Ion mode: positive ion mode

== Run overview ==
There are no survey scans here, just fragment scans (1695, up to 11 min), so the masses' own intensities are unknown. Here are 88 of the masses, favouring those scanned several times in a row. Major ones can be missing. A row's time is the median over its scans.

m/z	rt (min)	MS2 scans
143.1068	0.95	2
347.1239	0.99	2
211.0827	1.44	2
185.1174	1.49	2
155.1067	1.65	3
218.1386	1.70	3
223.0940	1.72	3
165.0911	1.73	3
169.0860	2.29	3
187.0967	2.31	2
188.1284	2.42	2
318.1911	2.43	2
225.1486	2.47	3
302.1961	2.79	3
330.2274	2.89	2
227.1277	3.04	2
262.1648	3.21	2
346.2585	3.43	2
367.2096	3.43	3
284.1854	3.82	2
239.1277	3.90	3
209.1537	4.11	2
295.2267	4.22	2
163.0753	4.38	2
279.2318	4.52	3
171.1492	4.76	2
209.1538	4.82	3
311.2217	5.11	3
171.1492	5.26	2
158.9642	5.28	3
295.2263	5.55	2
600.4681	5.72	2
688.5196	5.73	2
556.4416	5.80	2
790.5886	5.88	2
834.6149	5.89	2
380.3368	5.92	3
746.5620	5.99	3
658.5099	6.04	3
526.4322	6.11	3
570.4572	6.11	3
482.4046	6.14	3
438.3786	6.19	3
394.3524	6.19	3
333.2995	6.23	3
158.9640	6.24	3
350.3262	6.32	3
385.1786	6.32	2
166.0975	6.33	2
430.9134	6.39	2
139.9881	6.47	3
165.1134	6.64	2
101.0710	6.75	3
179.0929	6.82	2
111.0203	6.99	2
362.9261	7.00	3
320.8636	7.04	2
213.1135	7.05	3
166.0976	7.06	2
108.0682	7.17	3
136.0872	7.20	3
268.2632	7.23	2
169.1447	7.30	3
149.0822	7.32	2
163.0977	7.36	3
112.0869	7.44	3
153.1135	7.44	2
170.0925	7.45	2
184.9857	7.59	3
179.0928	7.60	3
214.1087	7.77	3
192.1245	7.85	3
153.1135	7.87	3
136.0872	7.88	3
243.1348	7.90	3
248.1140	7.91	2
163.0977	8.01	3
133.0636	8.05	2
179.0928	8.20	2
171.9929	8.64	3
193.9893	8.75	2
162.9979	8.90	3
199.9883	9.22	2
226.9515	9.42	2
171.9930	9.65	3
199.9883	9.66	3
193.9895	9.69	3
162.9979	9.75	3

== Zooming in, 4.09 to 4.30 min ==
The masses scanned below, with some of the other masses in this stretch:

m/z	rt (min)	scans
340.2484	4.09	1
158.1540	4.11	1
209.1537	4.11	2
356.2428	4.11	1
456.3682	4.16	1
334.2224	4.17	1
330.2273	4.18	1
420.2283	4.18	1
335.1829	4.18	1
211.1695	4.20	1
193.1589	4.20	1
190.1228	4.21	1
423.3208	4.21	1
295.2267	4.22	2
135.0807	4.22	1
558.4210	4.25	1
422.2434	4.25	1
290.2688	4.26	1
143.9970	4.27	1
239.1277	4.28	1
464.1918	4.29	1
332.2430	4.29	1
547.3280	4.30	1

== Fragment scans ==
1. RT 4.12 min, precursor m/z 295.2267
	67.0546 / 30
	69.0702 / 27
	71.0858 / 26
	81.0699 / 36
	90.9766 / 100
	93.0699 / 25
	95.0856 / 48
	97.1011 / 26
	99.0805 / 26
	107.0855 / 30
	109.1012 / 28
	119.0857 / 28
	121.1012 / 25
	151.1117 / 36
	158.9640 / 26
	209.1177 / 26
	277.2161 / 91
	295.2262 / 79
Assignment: Likely formula C18H30O3 ([M+H]+, ion C18H31O3+).
Annotated peaks:
- 295.2262 precursor
- 277.2161 C18H29O2+
- 209.1177 C12H17O3+
- 151.1117 C10H15O+
- 121.1012 C9H13+
- 119.0857 C9H11+
- 109.1012 C8H13+
- 107.0855 C8H11+
- 99.0805 C6H11O+
- 97.1011 C7H13+
- 95.0856 C7H11+
- 93.0699 C7H9+
- 81.0699 C6H9+
- 71.0858 C5H11+
- 69.0702 C5H9+
- 67.0546 C5H7+

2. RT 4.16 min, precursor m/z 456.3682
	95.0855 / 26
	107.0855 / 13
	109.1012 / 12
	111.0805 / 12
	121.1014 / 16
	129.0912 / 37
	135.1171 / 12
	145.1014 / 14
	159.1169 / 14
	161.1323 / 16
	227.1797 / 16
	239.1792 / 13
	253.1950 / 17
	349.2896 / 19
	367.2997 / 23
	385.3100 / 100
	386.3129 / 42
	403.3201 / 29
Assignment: Tentatively CC(O)C(O)CCC(C)C1CCC2C3C(O)CC4CC(O)CCC4(C)C3CC(O)C12C or a related isomer (C26H46O5, [M+NH4]+). Likely class: Steroids and steroid derivatives.
Annotated peaks:
- 403.3201 C26H43O3+
- 385.3100 C26H41O2+
- 367.2997 C26H39O+
- 239.1792 C18H23+
- 227.1797 C17H23+
- 161.1323 C12H17+
- 159.1169 C12H15+
- 145.1014 C11H13+
- 135.1171 C10H15+
- 129.0912 C7H13O2+
- 121.1014 C9H13+
- 111.0805 C7H11O+
- 109.1012 C8H13+
- 107.0855 C8H11+
- 95.0855 C7H11+
Chance of each structure for C26H46O5 [M+NH4]+:
- CC(O)C(O)CCC(C)C1CCC2C3C(O)CC4CC(O)CCC4(C)C3CC(O)C12C 0.22
- CC(CCC(O)CCO)C1CCC2C3C(O)CC4CC(O)CCC4(C)C3CC(O)C12C 0.13
- none of these 0.65

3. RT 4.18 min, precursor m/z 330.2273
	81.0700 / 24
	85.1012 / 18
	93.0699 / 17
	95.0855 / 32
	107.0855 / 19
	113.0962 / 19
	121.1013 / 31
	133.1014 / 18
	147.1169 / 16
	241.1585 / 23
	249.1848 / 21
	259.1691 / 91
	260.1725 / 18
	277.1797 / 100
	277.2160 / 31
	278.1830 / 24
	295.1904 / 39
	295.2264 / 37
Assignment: Likely formula C17H28O5 ([M+NH4]+, ion C17H32NO5+).
Annotated peaks:
- 295.1904 C17H27O4+
- 277.1797 C17H25O3+
- 259.1691 C17H23O2+
- 249.1848 C16H25O2+
- 241.1585 C17H21O+
- 147.1169 C11H15+
- 133.1014 C10H13+
- 121.1013 C9H13+
- 113.0962 C7H13O+
- 107.0855 C8H11+
- 95.0855 C7H11+
- 93.0699 C7H9+
- 85.1012 C6H13+
- 81.0700 C6H9+

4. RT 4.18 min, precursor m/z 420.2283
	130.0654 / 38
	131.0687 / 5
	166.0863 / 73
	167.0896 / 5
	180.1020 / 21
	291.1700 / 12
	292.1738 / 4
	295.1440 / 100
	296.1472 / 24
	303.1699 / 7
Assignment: Ion formula probably C25H30N3O3+.
Annotated peaks:
- 303.1699 C17H23N2O3+
- 295.1440 C18H19N2O2+
- 291.1700 C16H23N2O3+
- 180.1020 C10H14NO2+
- 166.0863 C9H12NO2+
- 130.0654 C9H8N+

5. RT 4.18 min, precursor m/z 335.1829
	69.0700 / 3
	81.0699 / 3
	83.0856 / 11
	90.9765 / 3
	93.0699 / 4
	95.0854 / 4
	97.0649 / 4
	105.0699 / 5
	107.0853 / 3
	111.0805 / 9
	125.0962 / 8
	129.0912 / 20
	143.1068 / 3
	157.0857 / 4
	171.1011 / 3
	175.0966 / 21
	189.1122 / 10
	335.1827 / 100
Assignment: Appears at about the same time as scan 3, and the two masses fit one molecule, C17H28O5, as [M+NH4]+ there and [M+Na]+ here. The ion is then C17H28NaO5+.
Annotated peaks:
- 335.1827 precursor
- 189.1122 C9H17O4+
- 175.0966 C8H15O4+
- 171.1011 C9H15O3+
- 157.0857 C8H13O3+
- 143.1068 C8H15O2+
- 129.0912 C7H13O2+
- 125.0962 C8H13O+
- 111.0805 C7H11O+
- 107.0853 C8H11+
- 105.0699 C8H9+
- 97.0649 C6H9O+
- 95.0854 C7H11+
- 93.0699 C7H9+
- 83.0856 C6H11+
- 81.0699 C6H9+
- 69.0700 C5H9+

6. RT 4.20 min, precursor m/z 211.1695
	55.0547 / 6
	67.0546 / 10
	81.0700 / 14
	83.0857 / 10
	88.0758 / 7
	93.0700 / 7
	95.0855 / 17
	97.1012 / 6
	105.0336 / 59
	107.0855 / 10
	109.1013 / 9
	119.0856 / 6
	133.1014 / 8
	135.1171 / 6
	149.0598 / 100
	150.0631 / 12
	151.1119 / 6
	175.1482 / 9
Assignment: Likely formula C13H22O2 ([M+H]+, ion C13H23O2+). Much of the strong signal is not assigned to this ion.

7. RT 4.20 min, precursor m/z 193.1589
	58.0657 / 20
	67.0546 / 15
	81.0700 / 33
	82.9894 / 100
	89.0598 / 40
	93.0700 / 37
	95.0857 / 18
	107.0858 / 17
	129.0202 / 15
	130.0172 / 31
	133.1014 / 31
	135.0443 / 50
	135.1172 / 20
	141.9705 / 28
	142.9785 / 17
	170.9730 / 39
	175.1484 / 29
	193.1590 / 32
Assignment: Appears at about the same time as scan 6, and together they fit one molecule, C13H22O2, as [M+H]+ there and [M+H-H2O]+ here. That would make the ion C13H21O+.

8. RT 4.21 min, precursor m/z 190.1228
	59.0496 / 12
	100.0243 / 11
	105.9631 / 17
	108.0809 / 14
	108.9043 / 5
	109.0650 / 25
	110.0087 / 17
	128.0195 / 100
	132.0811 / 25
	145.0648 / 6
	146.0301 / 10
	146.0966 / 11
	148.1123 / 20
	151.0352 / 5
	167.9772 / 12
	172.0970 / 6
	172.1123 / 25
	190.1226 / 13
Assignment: Likely formula C12H15NO ([M+H]+, ion C12H16NO+).

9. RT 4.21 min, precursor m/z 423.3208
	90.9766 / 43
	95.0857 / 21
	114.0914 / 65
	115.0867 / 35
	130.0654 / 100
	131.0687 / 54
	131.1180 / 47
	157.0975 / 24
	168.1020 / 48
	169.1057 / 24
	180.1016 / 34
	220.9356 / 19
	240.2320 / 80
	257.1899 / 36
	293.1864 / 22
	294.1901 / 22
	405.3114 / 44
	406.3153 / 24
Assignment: Likely formula C24H42N2O4 ([M+H]+, ion C24H43N2O4+). This scan alone may not settle the call.
Annotated peaks:
- 405.3114 C24H41N2O3+
- 293.1864 C16H25N2O3+
- 240.2320 C15H30NO+
- 180.1016 C10H14NO2+
- 168.1020 C9H14NO2+
- 157.0975 C7H13N2O2+
- 131.1180 C6H15N2O+
- 130.0654 C9H8N+
- 115.0867 C5H11N2O+
- 114.0914 C6H12NO+
- 95.0857 C7H11+

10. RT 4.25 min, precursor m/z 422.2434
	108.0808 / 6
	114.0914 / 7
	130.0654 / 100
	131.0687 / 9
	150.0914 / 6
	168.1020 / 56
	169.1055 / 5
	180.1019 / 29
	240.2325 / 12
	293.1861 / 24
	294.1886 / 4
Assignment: Likely formula C25H31N3O3 ([M+H]+, ion C25H32N3O3+).
Annotated peaks:
- 293.1861 C16H25N2O3+
- 180.1019 C10H14NO2+
- 168.1020 C9H14NO2+
- 150.0914 C9H12NO+
- 130.0654 C9H8N+
- 114.0914 C6H12NO+
- 108.0808 C7H10N+

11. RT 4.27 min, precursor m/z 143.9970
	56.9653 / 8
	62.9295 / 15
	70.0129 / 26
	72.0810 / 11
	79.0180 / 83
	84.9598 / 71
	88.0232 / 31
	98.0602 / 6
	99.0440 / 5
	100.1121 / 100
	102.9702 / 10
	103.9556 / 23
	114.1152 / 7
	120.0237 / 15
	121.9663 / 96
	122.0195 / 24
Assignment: Small ions: 79.0180 C5H3O+. Formula: undetermined. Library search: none.

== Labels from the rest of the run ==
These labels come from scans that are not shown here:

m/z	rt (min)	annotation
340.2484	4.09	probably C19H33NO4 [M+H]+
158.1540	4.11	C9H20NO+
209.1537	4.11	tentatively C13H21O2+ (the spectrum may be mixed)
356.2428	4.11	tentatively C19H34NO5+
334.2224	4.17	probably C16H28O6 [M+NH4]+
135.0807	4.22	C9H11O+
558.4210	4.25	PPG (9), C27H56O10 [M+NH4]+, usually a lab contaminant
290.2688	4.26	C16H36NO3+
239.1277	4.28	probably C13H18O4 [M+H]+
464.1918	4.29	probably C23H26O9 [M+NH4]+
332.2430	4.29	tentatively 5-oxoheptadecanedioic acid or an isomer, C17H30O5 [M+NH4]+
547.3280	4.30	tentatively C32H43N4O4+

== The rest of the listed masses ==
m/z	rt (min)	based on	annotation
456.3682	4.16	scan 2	tentatively CC(O)C(O)CCC(C)C1CCC2C3C(O)CC4CC(O)CCC4(C)C3CC(O)C12C or an isomer, C26H46O5 [M+NH4]+
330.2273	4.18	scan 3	probably C17H28O5 [M+NH4]+
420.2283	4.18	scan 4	tentatively C25H30N3O3+
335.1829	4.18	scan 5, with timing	probably [M+Na]+ of the molecule that gives 330.2273 (C17H28O5)
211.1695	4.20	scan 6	probably C13H22O2 [M+H]+ (the spectrum may be mixed)
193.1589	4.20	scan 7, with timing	probably [M+H-H2O]+ of the molecule that gives 211.1695 (C13H22O2)
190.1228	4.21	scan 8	probably C12H15NO [M+H]+
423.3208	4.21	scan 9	probably C24H42N2O4 [M+H]+
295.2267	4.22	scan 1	probably C18H30O3 [M+H]+
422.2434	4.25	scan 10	probably C25H31N3O3 [M+H]+
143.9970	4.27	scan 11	not assigned

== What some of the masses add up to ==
- At 4.18 min, 2 masses probably come from one molecule, C17H28O5: 330.2273 [M+NH4]+ and 335.1829 [M+Na]+.
- At 4.20 min, 2 masses probably come from one molecule, C13H22O2: 211.1695 [M+H]+ and 193.1589 [M+H-H2O]+.